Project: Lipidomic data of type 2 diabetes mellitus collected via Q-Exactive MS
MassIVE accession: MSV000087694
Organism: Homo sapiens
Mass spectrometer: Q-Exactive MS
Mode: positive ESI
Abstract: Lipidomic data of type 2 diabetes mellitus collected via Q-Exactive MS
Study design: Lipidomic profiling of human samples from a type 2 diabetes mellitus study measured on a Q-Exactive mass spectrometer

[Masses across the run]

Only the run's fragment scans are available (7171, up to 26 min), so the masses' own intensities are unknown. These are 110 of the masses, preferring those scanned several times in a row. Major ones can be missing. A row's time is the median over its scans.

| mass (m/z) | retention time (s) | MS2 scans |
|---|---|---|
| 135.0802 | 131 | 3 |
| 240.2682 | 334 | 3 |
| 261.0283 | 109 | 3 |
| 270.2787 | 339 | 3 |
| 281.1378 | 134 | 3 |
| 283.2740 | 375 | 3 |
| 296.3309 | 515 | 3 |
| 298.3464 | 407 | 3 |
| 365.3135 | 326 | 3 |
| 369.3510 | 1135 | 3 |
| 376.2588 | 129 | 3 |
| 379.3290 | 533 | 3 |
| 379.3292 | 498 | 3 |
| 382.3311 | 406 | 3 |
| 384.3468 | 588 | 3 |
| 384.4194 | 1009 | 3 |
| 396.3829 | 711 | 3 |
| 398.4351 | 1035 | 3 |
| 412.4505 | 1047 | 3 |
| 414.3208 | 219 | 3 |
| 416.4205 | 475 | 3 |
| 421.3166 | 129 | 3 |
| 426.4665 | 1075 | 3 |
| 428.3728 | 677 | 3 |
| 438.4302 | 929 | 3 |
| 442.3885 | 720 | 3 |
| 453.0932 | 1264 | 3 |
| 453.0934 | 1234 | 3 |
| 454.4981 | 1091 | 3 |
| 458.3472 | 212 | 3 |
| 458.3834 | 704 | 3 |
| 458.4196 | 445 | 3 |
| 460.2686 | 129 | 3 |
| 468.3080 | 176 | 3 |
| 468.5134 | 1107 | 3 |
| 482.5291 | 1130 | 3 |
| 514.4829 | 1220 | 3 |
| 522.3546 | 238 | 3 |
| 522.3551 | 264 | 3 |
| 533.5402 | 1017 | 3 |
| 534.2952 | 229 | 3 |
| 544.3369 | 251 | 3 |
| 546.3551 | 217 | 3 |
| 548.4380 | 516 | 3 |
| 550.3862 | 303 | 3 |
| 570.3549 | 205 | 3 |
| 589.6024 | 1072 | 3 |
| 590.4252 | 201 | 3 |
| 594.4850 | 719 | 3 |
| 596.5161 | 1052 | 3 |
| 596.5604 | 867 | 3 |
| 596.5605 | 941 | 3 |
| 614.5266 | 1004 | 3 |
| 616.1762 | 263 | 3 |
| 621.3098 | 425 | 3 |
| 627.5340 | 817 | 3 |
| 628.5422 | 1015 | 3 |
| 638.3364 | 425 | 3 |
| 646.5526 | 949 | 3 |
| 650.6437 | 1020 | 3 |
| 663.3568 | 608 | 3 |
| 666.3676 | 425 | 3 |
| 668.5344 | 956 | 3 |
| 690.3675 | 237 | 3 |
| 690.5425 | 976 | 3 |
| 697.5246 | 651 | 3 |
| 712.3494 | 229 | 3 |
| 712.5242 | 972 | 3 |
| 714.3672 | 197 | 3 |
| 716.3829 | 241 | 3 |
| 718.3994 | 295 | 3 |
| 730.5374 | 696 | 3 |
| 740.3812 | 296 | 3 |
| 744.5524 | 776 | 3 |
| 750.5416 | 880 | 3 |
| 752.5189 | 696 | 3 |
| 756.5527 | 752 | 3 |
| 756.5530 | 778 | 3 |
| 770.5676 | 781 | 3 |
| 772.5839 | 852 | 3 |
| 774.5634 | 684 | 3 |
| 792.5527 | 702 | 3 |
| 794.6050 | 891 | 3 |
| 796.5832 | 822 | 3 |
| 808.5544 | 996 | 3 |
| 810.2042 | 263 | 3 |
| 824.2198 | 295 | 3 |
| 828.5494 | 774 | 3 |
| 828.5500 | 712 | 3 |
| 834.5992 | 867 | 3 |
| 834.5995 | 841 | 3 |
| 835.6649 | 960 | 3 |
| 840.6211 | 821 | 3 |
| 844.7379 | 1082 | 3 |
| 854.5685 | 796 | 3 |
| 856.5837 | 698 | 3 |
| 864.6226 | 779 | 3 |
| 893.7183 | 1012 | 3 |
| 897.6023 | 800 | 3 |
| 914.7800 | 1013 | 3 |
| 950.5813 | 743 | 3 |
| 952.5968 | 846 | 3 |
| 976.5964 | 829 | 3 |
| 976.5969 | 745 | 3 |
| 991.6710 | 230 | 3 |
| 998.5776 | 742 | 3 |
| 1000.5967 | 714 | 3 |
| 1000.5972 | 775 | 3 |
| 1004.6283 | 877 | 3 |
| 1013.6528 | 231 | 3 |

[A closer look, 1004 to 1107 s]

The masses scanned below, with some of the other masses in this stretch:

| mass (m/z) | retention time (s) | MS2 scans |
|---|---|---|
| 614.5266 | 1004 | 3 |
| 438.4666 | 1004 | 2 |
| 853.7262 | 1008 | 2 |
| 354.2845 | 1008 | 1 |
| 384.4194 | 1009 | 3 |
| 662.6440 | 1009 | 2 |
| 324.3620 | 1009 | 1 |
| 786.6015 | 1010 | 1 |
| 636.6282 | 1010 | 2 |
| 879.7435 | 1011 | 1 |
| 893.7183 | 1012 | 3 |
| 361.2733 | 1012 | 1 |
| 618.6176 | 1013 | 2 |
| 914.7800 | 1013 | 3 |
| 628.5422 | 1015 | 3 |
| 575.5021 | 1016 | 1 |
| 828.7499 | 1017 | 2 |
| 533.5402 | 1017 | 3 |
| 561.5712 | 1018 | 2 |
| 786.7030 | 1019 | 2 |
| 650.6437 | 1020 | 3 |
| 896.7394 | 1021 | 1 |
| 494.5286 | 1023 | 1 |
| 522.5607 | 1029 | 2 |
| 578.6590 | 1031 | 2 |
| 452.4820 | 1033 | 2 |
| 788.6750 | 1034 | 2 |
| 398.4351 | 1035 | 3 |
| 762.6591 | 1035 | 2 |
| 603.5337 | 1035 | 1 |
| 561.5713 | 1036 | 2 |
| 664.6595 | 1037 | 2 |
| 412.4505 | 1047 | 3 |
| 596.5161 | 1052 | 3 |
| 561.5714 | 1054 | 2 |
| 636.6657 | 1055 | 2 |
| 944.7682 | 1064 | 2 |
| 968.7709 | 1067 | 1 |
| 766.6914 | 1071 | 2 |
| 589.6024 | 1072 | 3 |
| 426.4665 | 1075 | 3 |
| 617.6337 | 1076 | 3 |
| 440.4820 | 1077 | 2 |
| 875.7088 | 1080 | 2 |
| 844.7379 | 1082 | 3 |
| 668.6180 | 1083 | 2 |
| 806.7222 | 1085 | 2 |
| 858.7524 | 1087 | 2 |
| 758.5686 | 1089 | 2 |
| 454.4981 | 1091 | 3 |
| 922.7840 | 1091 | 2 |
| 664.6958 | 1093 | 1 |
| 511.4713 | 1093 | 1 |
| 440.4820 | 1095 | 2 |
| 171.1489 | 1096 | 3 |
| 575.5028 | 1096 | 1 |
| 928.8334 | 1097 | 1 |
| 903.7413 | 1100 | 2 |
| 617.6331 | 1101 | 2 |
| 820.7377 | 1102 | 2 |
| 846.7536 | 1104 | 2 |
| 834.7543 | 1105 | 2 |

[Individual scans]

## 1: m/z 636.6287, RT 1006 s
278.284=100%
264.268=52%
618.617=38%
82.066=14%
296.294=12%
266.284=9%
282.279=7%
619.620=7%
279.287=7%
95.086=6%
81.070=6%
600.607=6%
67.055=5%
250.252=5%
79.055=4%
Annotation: ceramide; Cer 41:1;O2; C41H81NO3; [M+H]+.
Peaks: 67.055 C5H7+; 79.055 C6H7+; 81.070 C6H9+; 82.066 C5H8N+; 95.086 C7H11+; 266.284 C18H36N+; 600.607 C41H78NO+ (loss of 2 H2O)

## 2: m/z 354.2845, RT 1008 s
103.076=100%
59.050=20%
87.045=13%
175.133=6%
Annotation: Ion C17H40NO6+, likely [M+NH4]+ of C17H36O6; structure open. Estimated probability 0.95.
Peaks: 59.050 C3H7O+; 87.045 C4H7O2+; 103.076 C5H11O2+; 175.133 C9H19O3+
Candidates for C17H36O6 [M+NH4]+, with the chance of each: CCCCOCCOCCOCOCCOCCOCCCC 0.42; not listed 0.58

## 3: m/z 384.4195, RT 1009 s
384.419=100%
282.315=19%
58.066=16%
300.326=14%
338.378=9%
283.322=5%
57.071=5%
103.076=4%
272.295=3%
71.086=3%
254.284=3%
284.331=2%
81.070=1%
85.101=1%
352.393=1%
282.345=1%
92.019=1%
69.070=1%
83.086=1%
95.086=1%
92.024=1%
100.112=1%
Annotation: Composition C25H54NO+; not identified further. Estimated probability 0.98.
Peaks: 57.071 C4H9+; 58.066 C3H8N+; 69.070 C5H9+; 71.086 C5H11+; 81.070 C6H9+; 83.086 C6H11+; 85.101 C6H13+; 95.086 C7H11+; 100.112 C6H14N+; 254.284 C17H36N+ (loss of C8H18O); 272.295 C17H38NO+ (loss of C8H16); 282.315 C19H40N+ (loss of C6H14O); 352.393 C24H50N+ (loss of CH4O); 384.419 precursor

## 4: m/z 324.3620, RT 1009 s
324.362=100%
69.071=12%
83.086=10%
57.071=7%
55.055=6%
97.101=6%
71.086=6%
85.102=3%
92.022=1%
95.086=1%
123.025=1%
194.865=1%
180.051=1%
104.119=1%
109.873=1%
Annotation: Composition C22H46N+; not identified further. May be an in-source fragment. Estimated probability 1.00.
Peaks: 55.055 C4H7+; 57.071 C4H9+; 69.071 C5H9+; 71.086 C5H11+; 83.086 C6H11+; 85.102 C6H13+; 95.086 C7H11+; 97.101 C7H13+; 324.362 precursor

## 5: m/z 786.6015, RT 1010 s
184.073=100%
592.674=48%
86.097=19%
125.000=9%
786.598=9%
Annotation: phosphatidylcholine; PC 36:2; C44H84NO8P; [M+H]+.
Peaks: 86.097 C5H12N+; 125.000 C2H6O4P+; 184.073 C5H15NO4P+; 786.598 precursor

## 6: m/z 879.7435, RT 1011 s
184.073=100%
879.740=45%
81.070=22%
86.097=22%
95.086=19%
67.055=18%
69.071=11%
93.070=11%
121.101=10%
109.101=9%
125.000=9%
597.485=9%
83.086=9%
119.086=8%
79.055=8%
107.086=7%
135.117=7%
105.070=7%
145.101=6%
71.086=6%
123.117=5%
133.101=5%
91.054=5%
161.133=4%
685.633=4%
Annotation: By mass alone: 133.101 C10H13+, 123.117 C9H15+, 121.101 C9H13+, 119.086 C9H11+, 109.101 C8H13+, 107.086 C8H11+, 105.070 C8H9+, 95.086 C7H11+, 93.070 C7H9+, 86.097 C5H12N+, 83.086 C6H11+, 81.070 C6H9+, 79.055 C6H7+, 71.086 C5H11+, 69.071 C5H9+.

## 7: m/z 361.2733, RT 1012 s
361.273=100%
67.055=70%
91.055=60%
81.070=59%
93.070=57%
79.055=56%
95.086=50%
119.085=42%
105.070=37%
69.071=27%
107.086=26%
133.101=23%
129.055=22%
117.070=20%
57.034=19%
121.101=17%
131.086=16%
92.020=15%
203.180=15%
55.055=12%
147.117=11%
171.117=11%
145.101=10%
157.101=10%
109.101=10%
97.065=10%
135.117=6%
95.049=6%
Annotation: Composition C23H37O3+; not identified further. Estimated probability 1.00.
Peaks: 55.055 C4H7+; 57.034 C3H5O+; 67.055 C5H7+; 69.071 C5H9+; 79.055 C6H7+; 81.070 C6H9+; 91.055 C7H7+; 93.070 C7H9+; 95.049 C6H7O+; 95.086 C7H11+; 97.065 C6H9O+; 105.070 C8H9+; 107.086 C8H11+; 109.101 C8H13+; 117.070 C9H9+; 119.085 C9H11+; 121.101 C9H13+; 129.055 C6H9O3+; 131.086 C10H11+; 133.101 C10H13+; 135.117 C10H15+; 145.101 C11H13+; 147.117 C11H15+; 157.101 C12H13+; 171.117 C13H15+ (loss of C10H22O3); 203.180 C15H23+ (loss of C8H14O3); 361.273 precursor

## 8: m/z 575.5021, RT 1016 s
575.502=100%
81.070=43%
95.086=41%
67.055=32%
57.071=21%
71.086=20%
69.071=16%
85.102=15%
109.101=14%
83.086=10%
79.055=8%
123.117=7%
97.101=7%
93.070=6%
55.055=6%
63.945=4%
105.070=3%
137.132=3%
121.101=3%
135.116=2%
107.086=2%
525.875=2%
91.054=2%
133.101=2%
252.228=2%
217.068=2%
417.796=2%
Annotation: Composition C37H67O4+; not identified further. Estimated probability 1.00.
Peaks: 55.055 C4H7+; 57.071 C4H9+; 67.055 C5H7+; 69.071 C5H9+; 71.086 C5H11+; 79.055 C6H7+; 81.070 C6H9+; 83.086 C6H11+; 85.102 C6H13+; 91.054 C7H7+; 93.070 C7H9+; 95.086 C7H11+; 97.101 C7H13+; 105.070 C8H9+; 107.086 C8H11+; 109.101 C8H13+; 121.101 C9H13+; 123.117 C9H15+; 133.101 C10H13+; 137.132 C10H17+; 575.502 precursor

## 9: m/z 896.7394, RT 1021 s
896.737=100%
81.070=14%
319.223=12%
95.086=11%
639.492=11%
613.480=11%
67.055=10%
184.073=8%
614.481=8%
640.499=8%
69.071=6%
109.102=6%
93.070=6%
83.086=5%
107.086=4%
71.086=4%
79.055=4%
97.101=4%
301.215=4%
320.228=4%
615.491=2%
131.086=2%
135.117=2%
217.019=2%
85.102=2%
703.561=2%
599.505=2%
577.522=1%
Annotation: By mass alone: 135.117 C10H15+, 131.086 C10H11+, 109.102 C8H13+, 107.086 C8H11+, 97.101 C7H13+, 95.086 C7H11+, 93.070 C7H9+, 85.102 C6H13+, 83.086 C6H11+, 81.070 C6H9+, 79.055 C6H7+, 71.086 C5H11+, 69.071 C5H9+.

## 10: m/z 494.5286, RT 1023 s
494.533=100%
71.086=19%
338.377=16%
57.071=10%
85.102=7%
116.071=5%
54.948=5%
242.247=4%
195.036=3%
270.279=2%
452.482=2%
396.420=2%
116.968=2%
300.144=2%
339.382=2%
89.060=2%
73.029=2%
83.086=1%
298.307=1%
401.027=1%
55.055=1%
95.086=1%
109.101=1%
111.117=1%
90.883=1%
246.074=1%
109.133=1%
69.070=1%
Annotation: Losses from the precursor: C3H6 to 452.482. By mass alone: 116.071 C5H10NO2+, 111.117 C8H15+, 109.101 C8H13+, 95.086 C7H11+, 89.060 C4H9O2+, 85.102 C6H13+, 83.086 C6H11+, 73.029 C3H5O2+, 71.086 C5H11+.

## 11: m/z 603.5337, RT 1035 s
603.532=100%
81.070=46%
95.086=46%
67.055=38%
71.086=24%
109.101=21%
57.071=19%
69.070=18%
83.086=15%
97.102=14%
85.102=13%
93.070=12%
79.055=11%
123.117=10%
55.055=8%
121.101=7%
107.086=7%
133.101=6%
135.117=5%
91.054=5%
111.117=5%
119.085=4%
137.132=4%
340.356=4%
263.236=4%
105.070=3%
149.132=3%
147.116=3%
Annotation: Formula candidates: C39H71O4+, score 0.86. The first would be C39H70O4 as [M+H]+. If C39H71O4+: peaks explained: 149.132 C11H17+, 147.116 C11H15+, 137.132 C10H17+, 135.117 C10H15+, 133.101 C10H13+, 123.117 C9H15+, 121.101 C9H13+, 119.085 C9H11+, 111.117 C8H15+, 109.101 C8H13+, 107.086 C8H11+, 105.070 C8H9+, 97.102 C7H13+, 95.086 C7H11+, 93.070 C7H9+, 91.054 C7H7+, 85.102 C6H13+, 83.086 C6H11+, 81.070 C6H9+, 79.055 C6H7+, 71.086 C5H11+, 69.070 C5H9+, 67.055 C5H7+, 57.071 C4H9+, 55.055 C4H7+.

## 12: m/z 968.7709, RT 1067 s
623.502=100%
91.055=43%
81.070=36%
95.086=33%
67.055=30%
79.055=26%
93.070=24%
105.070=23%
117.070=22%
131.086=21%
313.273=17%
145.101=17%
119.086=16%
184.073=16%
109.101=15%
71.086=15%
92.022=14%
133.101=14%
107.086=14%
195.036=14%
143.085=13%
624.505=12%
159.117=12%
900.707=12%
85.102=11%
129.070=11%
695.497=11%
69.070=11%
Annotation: Composition C63H102NO6+; not identified further. Estimated probability 1.00.
Peaks: 67.055 C5H7+; 69.070 C5H9+; 71.086 C5H11+; 79.055 C6H7+; 81.070 C6H9+; 85.102 C6H13+; 91.055 C7H7+; 93.070 C7H9+; 95.086 C7H11+; 105.070 C8H9+; 107.086 C8H11+; 109.101 C8H13+; 117.070 C9H9+; 119.086 C9H11+; 129.070 C10H9+; 131.086 C10H11+; 133.101 C10H13+; 143.085 C11H11+; 145.101 C11H13+; 159.117 C12H15+; 900.707 C58H94NO6+ (loss of C5H8)

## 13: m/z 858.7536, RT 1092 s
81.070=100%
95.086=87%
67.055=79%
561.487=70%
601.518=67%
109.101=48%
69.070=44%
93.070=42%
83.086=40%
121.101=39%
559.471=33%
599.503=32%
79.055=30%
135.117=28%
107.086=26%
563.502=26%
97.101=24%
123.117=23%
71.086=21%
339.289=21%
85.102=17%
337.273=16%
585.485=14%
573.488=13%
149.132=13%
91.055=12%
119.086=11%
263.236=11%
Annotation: triacylglycerol; TG 51:4; C54H96O6; [M+NH4]+.
Peaks: 67.055 C5H7+; 69.070 C5H9+; 71.086 C5H11+; 79.055 C6H7+; 81.070 C6H9+; 83.086 C6H11+; 85.102 C6H13+; 91.055 C7H7+; 93.070 C7H9+; 95.086 C7H11+; 97.101 C7H13+; 107.086 C8H11+; 109.101 C8H13+; 119.086 C9H11+; 121.101 C9H13+; 123.117 C9H15+; 135.117 C10H15+; 149.132 C11H17+; 337.273 C21H37O3+; 573.488 C37H65O4+

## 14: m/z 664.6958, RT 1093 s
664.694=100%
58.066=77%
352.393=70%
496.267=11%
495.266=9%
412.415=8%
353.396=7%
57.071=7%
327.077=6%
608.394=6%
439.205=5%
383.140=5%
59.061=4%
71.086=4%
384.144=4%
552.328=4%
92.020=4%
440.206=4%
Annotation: Composition C44H90NO2+; not identified further.

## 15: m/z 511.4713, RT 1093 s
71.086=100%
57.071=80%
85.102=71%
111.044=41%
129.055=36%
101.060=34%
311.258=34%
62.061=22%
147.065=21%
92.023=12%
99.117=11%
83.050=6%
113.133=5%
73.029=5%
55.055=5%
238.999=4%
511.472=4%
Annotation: Composition C32H63O4+; not identified further. Estimated probability 0.99. Class: Fatty Acyls.
Peaks: 55.055 C4H7+; 57.071 C4H9+; 71.086 C5H11+; 73.029 C3H5O2+; 83.050 C5H7O+; 85.102 C6H13+; 99.117 C7H15+; 101.060 C5H9O2+; 111.044 C6H7O2+; 113.133 C8H17+; 129.055 C6H9O3+; 147.065 C6H11O4+; 311.258 C19H35O3+; 511.472 precursor

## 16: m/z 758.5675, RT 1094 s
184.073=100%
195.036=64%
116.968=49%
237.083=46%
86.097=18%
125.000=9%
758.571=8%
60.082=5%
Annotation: [M+H]+ of PC 34:2, C42H80NO8P (rule-based lipid annotation).
Peaks: 60.082 C3H10N+; 86.097 C5H12N+; 125.000 C2H6O4P+; 184.073 C5H15NO4P+; 758.571 precursor

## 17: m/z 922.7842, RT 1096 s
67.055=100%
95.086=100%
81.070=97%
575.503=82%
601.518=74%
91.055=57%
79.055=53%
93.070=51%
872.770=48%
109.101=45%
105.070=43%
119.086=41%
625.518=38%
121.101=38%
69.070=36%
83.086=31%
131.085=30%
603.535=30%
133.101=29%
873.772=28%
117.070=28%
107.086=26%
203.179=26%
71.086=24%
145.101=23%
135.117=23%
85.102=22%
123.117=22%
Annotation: Composition C59H104NO6+; not identified further. Estimated probability 1.00. Class: Glycerolipids.
Peaks: 67.055 C5H7+; 69.070 C5H9+; 71.086 C5H11+; 79.055 C6H7+; 81.070 C6H9+; 83.086 C6H11+; 85.102 C6H13+; 91.055 C7H7+; 93.070 C7H9+; 95.086 C7H11+; 105.070 C8H9+; 107.086 C8H11+; 109.101 C8H13+; 117.070 C9H9+; 119.086 C9H11+; 121.101 C9H13+; 123.117 C9H15+; 131.085 C10H11+; 133.101 C10H13+; 135.117 C10H15+; 145.101 C11H13+; 203.179 C15H23+; 575.503 C37H67O4+; 601.518 C39H69O4+; 603.535 C39H71O4+; 625.518 C41H69O4+; 872.770 C55H102NO6+ (loss of C4H2)

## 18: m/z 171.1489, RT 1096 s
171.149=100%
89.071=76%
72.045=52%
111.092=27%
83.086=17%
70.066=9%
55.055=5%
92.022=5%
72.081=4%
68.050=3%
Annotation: Ion C9H19N2O+, likely [M+H]+ of C9H18N2O; structure open. Estimated probability 0.92.
Peaks: 55.055 C4H7+ (loss of C5H12N2O); 68.050 C4H6N+ (loss of C5H13NO); 70.066 C4H8N+ (loss of C5H11NO); 72.045 C3H6NO+ (loss of C6H13N); 72.081 C4H10N+ (loss of C5H9NO); 83.086 C6H11+ (loss of C3H8N2O); 89.071 C3H9N2O+ (loss of C6H10); 111.092 C6H11N2+ (loss of C3H8O); 171.149 precursor
Candidates for C9H18N2O [M+H]+, with the chance of each: 3-Cyclohexyl-1,1-dimethylurea, CN(C)C(=O)NC1CCCCC1 0.28; not listed 0.72

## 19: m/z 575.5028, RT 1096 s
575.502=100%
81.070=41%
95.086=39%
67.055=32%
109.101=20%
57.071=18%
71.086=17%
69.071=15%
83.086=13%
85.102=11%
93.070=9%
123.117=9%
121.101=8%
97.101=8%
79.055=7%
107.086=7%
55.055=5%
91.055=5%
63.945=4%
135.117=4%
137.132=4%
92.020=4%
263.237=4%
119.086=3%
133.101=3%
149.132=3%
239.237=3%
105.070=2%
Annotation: Composition C37H67O4+; not identified further. Estimated probability 1.00.
Peaks: 55.055 C4H7+; 57.071 C4H9+; 67.055 C5H7+; 69.071 C5H9+; 71.086 C5H11+; 79.055 C6H7+; 81.070 C6H9+; 83.086 C6H11+; 85.102 C6H13+; 91.055 C7H7+; 93.070 C7H9+; 95.086 C7H11+; 97.101 C7H13+; 105.070 C8H9+; 107.086 C8H11+; 109.101 C8H13+; 119.086 C9H11+; 121.101 C9H13+; 123.117 C9H15+; 133.101 C10H13+; 135.117 C10H15+; 137.132 C10H17+; 149.132 C11H17+; 239.237 C16H31O+; 263.237 C18H31O+; 575.502 precursor

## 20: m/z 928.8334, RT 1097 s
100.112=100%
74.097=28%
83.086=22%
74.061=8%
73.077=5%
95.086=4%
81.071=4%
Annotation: Ion formula probably C59H110NO6+. Estimated probability 0.65.
Peaks: 81.071 C6H9+; 83.086 C6H11+; 95.086 C7H11+

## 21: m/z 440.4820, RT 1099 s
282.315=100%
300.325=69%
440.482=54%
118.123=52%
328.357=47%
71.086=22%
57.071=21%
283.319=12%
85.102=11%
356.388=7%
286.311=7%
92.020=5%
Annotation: Composition C29H62NO+; not identified further. Estimated probability 0.95.
Peaks: 57.071 C4H9+; 71.086 C5H11+; 85.102 C6H13+; 118.123 C6H16NO+; 282.315 C19H40N+ (loss of C10H22O); 286.311 C18H40NO+ (loss of C11H22); 440.482 precursor

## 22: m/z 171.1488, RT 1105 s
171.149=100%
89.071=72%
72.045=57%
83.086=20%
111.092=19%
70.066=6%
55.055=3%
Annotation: Ion C9H19N2O+, likely [M+H]+ of C9H18N2O; structure open. Estimated probability 0.92.
Peaks: 55.055 C4H7+ (loss of C5H12N2O); 70.066 C4H8N+ (loss of C5H11NO); 72.045 C3H6NO+ (loss of C6H13N); 83.086 C6H11+ (loss of C3H8N2O); 89.071 C3H9N2O+ (loss of C6H10); 111.092 C6H11N2+ (loss of C3H8O); 171.149 precursor
Candidates for C9H18N2O [M+H]+, with the chance of each: 3-Cyclohexyl-1,1-dimethylurea, CN(C)C(=O)NC1CCCCC1 0.28; not listed 0.72

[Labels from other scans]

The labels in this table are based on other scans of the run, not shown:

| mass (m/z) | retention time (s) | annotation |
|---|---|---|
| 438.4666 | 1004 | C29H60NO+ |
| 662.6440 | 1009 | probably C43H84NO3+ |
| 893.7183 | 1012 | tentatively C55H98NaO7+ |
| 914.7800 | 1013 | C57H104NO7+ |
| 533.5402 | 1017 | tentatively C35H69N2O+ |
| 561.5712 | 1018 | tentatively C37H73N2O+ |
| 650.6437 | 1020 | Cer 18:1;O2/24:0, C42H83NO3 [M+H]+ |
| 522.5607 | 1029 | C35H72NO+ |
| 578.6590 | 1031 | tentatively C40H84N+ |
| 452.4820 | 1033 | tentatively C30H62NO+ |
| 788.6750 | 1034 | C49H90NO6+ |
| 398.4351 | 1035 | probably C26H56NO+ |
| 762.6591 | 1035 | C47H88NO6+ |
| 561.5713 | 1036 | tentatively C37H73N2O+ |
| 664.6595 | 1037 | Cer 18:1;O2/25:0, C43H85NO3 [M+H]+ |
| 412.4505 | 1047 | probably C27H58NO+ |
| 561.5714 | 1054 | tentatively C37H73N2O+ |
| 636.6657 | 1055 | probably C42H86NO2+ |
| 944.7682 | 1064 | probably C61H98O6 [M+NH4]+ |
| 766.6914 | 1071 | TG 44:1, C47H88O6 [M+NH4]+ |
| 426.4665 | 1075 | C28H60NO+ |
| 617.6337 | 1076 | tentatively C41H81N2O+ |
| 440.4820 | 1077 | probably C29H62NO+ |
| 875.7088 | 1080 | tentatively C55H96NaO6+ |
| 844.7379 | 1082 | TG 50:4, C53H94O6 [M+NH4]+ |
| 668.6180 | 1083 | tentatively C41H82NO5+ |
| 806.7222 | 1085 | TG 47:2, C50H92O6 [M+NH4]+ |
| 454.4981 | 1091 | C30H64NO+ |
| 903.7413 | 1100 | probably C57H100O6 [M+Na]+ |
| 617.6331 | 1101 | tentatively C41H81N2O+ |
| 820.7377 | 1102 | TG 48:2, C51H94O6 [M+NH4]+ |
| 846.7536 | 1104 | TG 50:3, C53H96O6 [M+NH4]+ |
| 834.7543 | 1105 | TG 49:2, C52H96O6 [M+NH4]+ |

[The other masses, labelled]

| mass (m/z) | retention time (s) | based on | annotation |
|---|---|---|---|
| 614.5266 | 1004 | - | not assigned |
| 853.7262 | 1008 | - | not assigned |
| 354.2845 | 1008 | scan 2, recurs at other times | probably C17H36O6 [M+NH4]+ (perhaps background, or a peak's tail) |
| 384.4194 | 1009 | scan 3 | C25H54NO+ |
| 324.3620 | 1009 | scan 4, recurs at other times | C22H46N+ (perhaps background, or a peak's tail) |
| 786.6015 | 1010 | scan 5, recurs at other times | PC 36:2, C44H84NO8P [M+H]+ (perhaps background, or a peak's tail) |
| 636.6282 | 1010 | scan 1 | Cer 41:1;O2, C41H81NO3 [M+H]+ |
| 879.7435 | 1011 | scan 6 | not assigned |
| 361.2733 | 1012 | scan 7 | C23H37O3+ |
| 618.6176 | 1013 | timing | probably [M+H-H2O]+ of the molecule that gives 636.6282 (Cer 41:1;O2) |
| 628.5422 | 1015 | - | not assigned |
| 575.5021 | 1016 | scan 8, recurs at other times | C37H67O4+ (perhaps background, or a peak's tail) |
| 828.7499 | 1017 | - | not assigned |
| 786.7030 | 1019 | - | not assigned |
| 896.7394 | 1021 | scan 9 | not assigned |
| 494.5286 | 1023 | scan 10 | not assigned |
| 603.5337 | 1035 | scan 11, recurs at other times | not assigned (perhaps background, or a peak's tail) |
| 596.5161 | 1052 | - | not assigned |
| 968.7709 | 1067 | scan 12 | C63H102NO6+ |
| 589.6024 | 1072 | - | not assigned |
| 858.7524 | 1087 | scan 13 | TG 51:4, C54H96O6 [M+NH4]+ |
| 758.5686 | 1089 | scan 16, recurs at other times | PC 34:2, C42H80NO8P [M+H]+ (perhaps background, or a peak's tail) |
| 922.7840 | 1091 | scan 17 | C59H104NO6+ |
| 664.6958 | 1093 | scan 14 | probably C44H90NO2+ |
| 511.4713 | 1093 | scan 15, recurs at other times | C32H63O4+ (perhaps background, or a peak's tail) |
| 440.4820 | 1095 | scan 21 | C29H62NO+ |
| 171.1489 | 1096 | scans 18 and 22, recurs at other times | probably C9H18N2O [M+H]+ (perhaps background, or a peak's tail) |
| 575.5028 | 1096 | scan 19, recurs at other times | C37H67O4+ (perhaps background, or a peak's tail) |
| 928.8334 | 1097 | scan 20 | tentatively C59H110NO6+ |

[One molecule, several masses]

- At 1010 s, 2 masses probably come from one molecule, Cer 41:1;O2 (C41H81NO3): 636.6282 [M+H]+ and 618.6176 [M+H-H2O]+.